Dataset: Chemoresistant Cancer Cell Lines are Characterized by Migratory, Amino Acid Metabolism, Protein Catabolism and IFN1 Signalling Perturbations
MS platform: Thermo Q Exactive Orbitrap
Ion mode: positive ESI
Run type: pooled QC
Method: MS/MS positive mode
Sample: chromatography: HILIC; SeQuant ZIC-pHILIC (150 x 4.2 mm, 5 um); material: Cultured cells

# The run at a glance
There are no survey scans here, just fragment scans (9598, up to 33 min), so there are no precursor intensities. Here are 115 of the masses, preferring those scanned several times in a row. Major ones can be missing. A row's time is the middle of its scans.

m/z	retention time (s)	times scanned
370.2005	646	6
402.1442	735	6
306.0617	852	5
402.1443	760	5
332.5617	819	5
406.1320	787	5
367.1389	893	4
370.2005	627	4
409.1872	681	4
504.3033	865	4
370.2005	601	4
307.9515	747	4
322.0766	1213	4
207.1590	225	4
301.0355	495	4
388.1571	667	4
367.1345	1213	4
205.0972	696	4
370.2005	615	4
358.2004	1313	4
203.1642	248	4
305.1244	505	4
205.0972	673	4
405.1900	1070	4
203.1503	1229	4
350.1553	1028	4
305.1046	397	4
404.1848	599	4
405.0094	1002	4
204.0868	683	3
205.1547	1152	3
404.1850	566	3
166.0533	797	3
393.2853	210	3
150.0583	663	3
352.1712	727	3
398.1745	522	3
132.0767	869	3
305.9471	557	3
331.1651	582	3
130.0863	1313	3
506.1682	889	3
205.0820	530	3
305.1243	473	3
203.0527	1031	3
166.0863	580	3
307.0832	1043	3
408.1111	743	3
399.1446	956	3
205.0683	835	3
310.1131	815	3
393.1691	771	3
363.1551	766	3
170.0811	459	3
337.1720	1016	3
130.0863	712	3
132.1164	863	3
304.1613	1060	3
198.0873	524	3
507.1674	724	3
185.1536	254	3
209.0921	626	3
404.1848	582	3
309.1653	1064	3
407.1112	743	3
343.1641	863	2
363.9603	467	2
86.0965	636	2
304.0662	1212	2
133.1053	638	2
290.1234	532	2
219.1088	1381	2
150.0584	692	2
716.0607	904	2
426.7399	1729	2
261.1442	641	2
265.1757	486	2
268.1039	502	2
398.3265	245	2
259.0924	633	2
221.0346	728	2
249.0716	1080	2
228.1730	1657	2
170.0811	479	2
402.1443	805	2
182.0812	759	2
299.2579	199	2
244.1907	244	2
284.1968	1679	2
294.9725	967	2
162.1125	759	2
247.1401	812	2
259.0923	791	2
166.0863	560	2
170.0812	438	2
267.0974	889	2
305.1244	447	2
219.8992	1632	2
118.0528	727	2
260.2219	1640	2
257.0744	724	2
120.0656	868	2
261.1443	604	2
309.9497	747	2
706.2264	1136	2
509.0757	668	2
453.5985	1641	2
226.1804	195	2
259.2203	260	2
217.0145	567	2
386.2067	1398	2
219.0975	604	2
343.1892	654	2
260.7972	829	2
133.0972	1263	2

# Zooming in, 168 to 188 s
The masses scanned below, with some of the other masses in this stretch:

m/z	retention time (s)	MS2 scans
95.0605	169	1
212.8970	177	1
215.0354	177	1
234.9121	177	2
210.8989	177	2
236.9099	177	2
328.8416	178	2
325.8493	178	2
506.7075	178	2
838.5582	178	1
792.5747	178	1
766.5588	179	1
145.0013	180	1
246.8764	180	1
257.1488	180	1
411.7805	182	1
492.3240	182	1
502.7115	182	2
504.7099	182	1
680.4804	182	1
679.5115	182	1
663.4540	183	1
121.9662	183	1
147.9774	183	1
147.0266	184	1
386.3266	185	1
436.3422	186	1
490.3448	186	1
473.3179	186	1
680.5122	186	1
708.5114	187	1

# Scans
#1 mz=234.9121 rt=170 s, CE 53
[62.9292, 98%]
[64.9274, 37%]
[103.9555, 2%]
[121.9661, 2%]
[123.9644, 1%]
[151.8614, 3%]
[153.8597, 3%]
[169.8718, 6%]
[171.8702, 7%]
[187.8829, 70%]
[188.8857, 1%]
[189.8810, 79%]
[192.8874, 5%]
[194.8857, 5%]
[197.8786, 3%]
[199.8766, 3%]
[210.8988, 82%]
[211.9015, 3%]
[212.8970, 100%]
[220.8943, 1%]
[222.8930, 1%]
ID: Reads as inorganic or metal-containing ion. Confidence 0.80. The spectrum may be mixed.

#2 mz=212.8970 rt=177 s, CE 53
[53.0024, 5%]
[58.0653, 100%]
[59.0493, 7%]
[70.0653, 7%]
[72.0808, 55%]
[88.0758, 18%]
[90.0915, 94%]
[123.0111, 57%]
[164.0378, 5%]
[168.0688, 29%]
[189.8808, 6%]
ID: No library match. No formula scored well. The spectrum may be mixed.

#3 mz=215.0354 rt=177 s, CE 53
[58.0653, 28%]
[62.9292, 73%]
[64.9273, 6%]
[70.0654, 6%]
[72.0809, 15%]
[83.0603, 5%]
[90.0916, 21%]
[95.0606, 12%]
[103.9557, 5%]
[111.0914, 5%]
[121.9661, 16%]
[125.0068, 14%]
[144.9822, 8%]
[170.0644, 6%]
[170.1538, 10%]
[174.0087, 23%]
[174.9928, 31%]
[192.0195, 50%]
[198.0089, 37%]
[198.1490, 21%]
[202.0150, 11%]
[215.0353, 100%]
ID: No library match. No formula scored well. Losses from the precursor: NH3 to 198.0089. Fragments with one fitting formula: 58.0653 C3H8N+.

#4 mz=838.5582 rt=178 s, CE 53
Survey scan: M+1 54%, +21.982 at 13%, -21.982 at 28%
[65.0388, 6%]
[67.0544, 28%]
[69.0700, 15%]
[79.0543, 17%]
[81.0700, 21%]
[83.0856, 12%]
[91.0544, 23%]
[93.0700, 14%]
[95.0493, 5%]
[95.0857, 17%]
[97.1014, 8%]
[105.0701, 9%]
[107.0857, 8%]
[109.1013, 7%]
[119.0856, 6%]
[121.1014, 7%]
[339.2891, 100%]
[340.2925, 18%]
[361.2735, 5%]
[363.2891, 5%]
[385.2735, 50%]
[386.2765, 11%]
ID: Composition C46H81NO10P+; not identified further. Confidence 0.98. Likely class: Glycerophospholipids.
Peak assignments:
  65.0388 = C5H5+
  67.0544 = C5H7+
  69.0700 = C5H9+
  79.0543 = C6H7+
  81.0700 = C6H9+
  83.0856 = C6H11+
  91.0544 = C7H7+
  93.0700 = C7H9+
  95.0493 = C6H7O+
  95.0857 = C7H11+
  97.1014 = C7H13+
  105.0701 = C8H9+
  107.0857 = C8H11+
  109.1013 = C8H13+
  119.0856 = C9H11+
  121.1014 = C9H13+
  339.2891 = C21H39O3+
  361.2735 = C23H37O3+
  363.2891 = C23H39O3+
  385.2735 = C25H37O3+

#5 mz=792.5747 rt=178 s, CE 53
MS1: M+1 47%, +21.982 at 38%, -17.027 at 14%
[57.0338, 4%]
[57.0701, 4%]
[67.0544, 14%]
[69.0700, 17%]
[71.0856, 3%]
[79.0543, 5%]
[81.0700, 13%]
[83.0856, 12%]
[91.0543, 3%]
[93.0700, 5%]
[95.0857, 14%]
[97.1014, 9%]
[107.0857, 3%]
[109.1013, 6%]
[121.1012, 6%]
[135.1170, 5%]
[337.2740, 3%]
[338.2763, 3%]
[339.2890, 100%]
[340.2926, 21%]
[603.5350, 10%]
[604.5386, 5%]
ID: Tentative composition C42H83NO10P+.
Peak assignments:
  57.0338 = C3H5O+
  67.0544 = C5H7+
  69.0700 = C5H9+
  79.0543 = C6H7+
  81.0700 = C6H9+
  83.0856 = C6H11+
  93.0700 = C7H9+
  95.0857 = C7H11+
  97.1014 = C7H13+
  109.1013 = C8H13+
  121.1012 = C9H13+
  135.1170 = C10H15+
  339.2890 = C21H39O3+
  603.5350 = C39H71O4+

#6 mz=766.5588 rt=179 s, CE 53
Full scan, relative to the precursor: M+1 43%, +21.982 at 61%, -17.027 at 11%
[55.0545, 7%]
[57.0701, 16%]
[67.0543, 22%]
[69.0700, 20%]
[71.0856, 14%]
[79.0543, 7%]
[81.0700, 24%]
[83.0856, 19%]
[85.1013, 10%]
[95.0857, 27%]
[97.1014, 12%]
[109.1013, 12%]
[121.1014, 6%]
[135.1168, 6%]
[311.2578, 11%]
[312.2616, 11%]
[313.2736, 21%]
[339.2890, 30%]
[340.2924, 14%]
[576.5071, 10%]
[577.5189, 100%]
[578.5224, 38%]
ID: Level 3: PG 34:1 | C40H77O10P | [M+NH4]+.
Peak assignments:
  55.0545 = C4H7+
  57.0701 = C4H9+
  67.0543 = C5H7+
  69.0700 = C5H9+
  71.0856 = C5H11+
  79.0543 = C6H7+
  81.0700 = C6H9+
  83.0856 = C6H11+
  85.1013 = C6H13+
  95.0857 = C7H11+
  97.1014 = C7H13+
  109.1013 = C8H13+
  121.1014 = C9H13+
  135.1168 = C10H15+
  311.2578 = C19H35O3+
  313.2736 = C19H37O3+
  339.2890 = C21H39O3+
  577.5189 = C37H69O4+

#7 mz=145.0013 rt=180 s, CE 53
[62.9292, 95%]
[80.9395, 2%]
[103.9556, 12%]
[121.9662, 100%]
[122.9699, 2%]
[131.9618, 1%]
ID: Reads as inorganic or metal-containing ion. Confidence 0.80. The spectrum may be mixed.

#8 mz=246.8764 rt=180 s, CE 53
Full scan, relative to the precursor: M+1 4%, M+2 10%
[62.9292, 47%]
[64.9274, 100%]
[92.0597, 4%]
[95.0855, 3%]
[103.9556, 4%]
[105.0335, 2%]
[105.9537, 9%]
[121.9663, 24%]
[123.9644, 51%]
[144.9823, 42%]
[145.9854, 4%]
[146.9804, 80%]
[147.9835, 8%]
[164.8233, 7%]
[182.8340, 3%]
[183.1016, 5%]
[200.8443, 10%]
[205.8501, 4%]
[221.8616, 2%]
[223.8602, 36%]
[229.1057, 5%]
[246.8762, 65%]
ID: Reads as inorganic or metal-containing ion. Confidence 0.80.

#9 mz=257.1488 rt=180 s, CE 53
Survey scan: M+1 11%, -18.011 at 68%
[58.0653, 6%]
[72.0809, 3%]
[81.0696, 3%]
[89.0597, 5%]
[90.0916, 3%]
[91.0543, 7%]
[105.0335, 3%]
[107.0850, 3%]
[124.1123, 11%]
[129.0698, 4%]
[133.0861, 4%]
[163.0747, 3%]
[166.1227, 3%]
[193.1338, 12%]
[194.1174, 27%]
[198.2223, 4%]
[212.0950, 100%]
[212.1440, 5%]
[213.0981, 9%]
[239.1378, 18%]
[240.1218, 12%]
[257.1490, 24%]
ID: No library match. No formula scored well. Losses from the precursor: NH3 to 240.1218, H2O to 239.1378, CH2O2 + H2O to 193.1338. Fragments with one fitting formula: 124.1123 C8H14N+, 91.0543 C7H7+, 89.0597 C4H9O2+, 58.0653 C3H8N+.

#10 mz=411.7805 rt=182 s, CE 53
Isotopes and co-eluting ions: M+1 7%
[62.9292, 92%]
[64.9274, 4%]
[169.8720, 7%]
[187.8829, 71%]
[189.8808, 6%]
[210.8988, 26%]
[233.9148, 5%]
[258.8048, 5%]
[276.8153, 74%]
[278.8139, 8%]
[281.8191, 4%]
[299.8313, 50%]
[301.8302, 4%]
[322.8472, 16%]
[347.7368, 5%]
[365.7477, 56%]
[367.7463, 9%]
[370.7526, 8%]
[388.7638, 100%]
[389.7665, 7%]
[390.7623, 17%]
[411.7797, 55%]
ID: Reads as inorganic or metal-containing ion. Confidence 0.80.

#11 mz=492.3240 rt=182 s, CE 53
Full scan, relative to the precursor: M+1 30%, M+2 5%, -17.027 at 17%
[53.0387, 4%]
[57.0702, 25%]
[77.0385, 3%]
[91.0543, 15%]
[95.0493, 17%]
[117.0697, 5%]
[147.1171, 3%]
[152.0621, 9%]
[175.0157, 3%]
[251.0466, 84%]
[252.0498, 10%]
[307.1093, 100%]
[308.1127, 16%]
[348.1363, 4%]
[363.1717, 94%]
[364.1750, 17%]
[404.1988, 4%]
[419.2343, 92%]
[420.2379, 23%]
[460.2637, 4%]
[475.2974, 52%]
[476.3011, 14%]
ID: [M+NH4]+ of C28H43O4P; best candidate, uncertain: bis(2,4-ditert-butylphenyl) hydrogen phosphate, CC(C)(C)c1ccc(OP(=O)(O)Oc2ccc(C(C)(C)C)cc2C(C)(C)C)c(C(C)(C)C)c1. Confidence 0.62. Likely class: Organic phosphoric acids and derivatives.
Structure candidates for C28H43O4P [M+NH4]+, most likely first:
  bis(2,4-ditert-butylphenyl) hydrogen phosphate, CC(C)(C)c1ccc(OP(=O)(O)Oc2ccc(C(C)(C)C)cc2C(C)(C)C)c(C(C)(C)C)c1: 62%
  bis(2,6-ditert-butylphenyl) hydrogen phosphate, CC(C)(C)c1cccc(C(C)(C)C)c1OP(=O)(O)Oc1c(C(C)(C)C)cccc1C(C)(C)C: 4%
  bis(3,5-ditert-butylphenyl) hydrogen phosphate, CC(C)(C)c1cc(OP(=O)(O)Oc2cc(C(C)(C)C)cc(C(C)(C)C)c2)cc(C(C)(C)C)c1: 3%
  none of these: 31%
Peak assignments:
  53.0387 = C4H5+
  57.0702 = C4H9+
  91.0543 = C7H7+
  95.0493 = C6H7O+
  117.0697 = C9H9+
  251.0466 = C12H12O4P+
  307.1093 = C16H20O4P+
  363.1717 = C20H28O4P+
  419.2343 = C24H36O4P+
  475.2974 = C28H44O4P+

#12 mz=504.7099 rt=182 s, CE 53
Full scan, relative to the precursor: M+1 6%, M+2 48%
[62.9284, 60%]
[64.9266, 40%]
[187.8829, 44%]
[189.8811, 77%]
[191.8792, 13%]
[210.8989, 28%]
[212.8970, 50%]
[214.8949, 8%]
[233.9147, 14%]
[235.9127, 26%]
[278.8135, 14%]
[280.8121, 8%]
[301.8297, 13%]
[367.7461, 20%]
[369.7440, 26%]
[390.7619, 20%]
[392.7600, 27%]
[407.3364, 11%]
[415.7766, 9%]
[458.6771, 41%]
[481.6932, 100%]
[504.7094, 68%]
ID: Reads as inorganic or metal-containing ion. Confidence 0.80.

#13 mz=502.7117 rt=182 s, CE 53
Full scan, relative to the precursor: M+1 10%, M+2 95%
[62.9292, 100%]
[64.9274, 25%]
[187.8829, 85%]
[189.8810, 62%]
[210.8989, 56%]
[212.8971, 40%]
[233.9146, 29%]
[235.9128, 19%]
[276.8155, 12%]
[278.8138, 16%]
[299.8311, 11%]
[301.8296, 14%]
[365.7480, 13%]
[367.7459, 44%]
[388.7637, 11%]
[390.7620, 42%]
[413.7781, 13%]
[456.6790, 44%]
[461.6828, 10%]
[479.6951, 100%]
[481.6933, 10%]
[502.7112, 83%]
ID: Reads as inorganic or metal-containing ion. Confidence 0.80.

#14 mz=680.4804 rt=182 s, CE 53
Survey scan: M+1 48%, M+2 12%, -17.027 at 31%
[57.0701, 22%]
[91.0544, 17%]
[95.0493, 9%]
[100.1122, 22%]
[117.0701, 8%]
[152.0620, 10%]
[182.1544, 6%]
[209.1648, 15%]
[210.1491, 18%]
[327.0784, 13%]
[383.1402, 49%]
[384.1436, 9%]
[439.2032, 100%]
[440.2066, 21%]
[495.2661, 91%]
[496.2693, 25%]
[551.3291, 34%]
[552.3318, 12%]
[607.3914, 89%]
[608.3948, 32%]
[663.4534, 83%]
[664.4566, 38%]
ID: Composition C42H67NO4P+; not identified further. Confidence 0.94. Likely class: Organic phosphoric acids and derivatives.
Peak assignments:
  57.0701 = C4H9+
  91.0544 = C7H7+
  95.0493 = C6H7O+
  117.0701 = C9H9+
  182.1544 = C11H20NO+
  327.0784 = C18H16O4P+
  383.1402 = C22H24O4P+
  439.2032 = C26H32O4P+
  495.2661 = C30H40O4P+
  551.3291 = C34H48O4P+
  607.3914 = C38H56O4P+
  663.4534 = C42H64O4P+

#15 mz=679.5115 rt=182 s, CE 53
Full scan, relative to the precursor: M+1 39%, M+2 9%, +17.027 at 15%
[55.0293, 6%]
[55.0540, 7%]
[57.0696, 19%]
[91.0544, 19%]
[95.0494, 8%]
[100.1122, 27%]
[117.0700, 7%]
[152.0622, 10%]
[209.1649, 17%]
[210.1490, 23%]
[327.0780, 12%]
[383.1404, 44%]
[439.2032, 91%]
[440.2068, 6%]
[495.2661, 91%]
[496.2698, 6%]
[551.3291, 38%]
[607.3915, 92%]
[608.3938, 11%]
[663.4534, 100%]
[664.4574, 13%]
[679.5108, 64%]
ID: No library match. No formula scored well. Fragments with one fitting formula: 117.0700 C9H9+, 100.1122 C6H14N+, 95.0494 C6H7O+, 91.0544 C7H7+, 57.0696 C4H9+, 55.0540 C4H7+, 55.0293 C2H3N2+. Commonly read as 91.0544 (benzyl or tropylium), though other structures fit.

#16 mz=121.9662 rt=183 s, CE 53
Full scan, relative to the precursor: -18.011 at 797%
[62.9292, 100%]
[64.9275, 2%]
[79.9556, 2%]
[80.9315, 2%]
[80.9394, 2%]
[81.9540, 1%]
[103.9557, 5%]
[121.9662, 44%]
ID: Reads as inorganic or metal-containing ion. Confidence 0.80.

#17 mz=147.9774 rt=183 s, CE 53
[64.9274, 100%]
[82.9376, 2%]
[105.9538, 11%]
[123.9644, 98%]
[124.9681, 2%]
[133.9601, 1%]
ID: Reads as inorganic or metal-containing ion. Confidence 0.80. The spectrum may be mixed.

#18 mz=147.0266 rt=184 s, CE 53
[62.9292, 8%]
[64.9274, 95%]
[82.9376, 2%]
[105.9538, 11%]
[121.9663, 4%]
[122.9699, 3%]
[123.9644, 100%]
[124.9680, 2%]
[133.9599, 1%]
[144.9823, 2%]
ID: Reads as inorganic or metal-containing ion. Confidence 0.80. The spectrum may be mixed.

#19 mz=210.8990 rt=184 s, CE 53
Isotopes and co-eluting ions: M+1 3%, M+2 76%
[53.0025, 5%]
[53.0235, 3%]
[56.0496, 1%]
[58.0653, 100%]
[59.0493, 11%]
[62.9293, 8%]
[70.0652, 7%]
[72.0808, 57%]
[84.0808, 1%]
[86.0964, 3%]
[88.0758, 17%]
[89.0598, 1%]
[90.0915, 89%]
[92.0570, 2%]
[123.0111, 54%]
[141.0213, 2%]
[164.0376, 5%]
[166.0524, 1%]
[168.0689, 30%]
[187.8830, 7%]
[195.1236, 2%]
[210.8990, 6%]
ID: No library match. No formula scored well.

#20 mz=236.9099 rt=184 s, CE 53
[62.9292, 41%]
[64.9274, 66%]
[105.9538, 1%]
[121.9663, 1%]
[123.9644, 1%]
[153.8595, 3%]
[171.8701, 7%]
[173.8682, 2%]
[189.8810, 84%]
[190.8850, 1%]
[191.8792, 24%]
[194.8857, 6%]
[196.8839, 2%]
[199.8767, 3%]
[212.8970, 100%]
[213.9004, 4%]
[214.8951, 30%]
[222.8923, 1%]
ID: Reads as inorganic or metal-containing ion. Confidence 0.80. The spectrum may be mixed.

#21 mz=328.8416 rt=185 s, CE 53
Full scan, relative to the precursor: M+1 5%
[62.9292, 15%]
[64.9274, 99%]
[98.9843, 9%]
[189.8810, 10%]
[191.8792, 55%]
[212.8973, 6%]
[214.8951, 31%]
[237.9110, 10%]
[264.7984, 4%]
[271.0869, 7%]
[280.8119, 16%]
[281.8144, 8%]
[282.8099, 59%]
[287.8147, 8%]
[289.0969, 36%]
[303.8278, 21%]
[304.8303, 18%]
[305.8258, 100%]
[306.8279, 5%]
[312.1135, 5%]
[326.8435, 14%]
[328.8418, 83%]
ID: Reads as inorganic or metal-containing ion. Confidence 0.80.

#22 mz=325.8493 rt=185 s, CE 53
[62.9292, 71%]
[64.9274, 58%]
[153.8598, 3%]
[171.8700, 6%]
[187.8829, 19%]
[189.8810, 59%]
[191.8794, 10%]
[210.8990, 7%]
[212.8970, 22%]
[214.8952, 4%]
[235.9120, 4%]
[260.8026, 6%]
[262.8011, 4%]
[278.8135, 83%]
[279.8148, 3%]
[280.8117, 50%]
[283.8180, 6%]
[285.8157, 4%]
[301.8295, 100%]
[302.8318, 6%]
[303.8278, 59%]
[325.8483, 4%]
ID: Reads as inorganic or metal-containing ion. Confidence 0.80.

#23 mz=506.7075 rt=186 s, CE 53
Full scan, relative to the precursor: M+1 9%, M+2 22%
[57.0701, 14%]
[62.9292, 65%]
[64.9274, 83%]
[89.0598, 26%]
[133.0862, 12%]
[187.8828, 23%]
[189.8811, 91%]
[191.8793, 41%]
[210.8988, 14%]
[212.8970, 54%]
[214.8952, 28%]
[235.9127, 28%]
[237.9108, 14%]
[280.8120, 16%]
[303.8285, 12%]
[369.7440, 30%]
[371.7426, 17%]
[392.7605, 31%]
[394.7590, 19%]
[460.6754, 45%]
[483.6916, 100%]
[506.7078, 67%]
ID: Reads as inorganic or metal-containing ion. Confidence 0.80.

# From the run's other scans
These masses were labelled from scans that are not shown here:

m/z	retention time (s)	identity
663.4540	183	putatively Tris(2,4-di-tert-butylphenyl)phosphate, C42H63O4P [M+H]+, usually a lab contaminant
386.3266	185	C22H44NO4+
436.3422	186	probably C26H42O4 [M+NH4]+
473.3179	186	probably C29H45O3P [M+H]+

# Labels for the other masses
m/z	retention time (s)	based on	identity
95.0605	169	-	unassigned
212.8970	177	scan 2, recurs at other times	unassigned (perhaps background, or a peak's tail)
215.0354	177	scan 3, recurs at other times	unassigned (perhaps background, or a peak's tail)
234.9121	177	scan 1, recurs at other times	probably an inorganic or metal-containing ion (perhaps background, or a peak's tail)
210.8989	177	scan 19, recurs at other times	unassigned (perhaps background, or a peak's tail)
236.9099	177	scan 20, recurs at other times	probably an inorganic or metal-containing ion (perhaps background, or a peak's tail)
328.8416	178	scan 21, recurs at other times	probably an inorganic or metal-containing ion (perhaps background, or a peak's tail)
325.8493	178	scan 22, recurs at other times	probably an inorganic or metal-containing ion (perhaps background, or a peak's tail)
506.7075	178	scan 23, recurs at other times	probably an inorganic or metal-containing ion (perhaps background, or a peak's tail)
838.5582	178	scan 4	C46H81NO10P+
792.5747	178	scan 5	tentatively C42H83NO10P+
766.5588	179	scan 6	PG 34:1 or its isomer BMP, C40H77O10P [M+NH4]+
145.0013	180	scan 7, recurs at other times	probably an inorganic or metal-containing ion (perhaps background, or a peak's tail)
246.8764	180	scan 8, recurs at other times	probably an inorganic or metal-containing ion (perhaps background, or a peak's tail)
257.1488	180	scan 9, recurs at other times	unassigned (perhaps background, or a peak's tail)
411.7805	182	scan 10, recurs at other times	probably an inorganic or metal-containing ion (perhaps background, or a peak's tail)
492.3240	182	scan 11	tentatively bis(2,4-ditert-butylphenyl) hydrogen phosphate, C28H43O4P [M+NH4]+, usually a lab contaminant
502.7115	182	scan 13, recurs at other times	probably an inorganic or metal-containing ion (perhaps background, or a peak's tail)
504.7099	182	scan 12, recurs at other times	probably an inorganic or metal-containing ion (perhaps background, or a peak's tail)
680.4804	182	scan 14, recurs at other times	C42H67NO4P+ (perhaps background, or a peak's tail)
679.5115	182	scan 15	unassigned
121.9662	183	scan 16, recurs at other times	probably an inorganic or metal-containing ion (perhaps background, or a peak's tail)
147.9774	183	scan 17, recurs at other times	probably an inorganic or metal-containing ion (perhaps background, or a peak's tail)
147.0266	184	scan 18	probably an inorganic or metal-containing ion
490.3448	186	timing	probably [M+NH4]+ of the molecule that gives 473.3179 (C29H45O3P)
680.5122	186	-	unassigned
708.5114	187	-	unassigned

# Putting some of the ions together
- At 186 s, 2 masses probably come from one molecule, C29H45O3P: 473.3179 [M+H]+ and 490.3448 [M+NH4]+.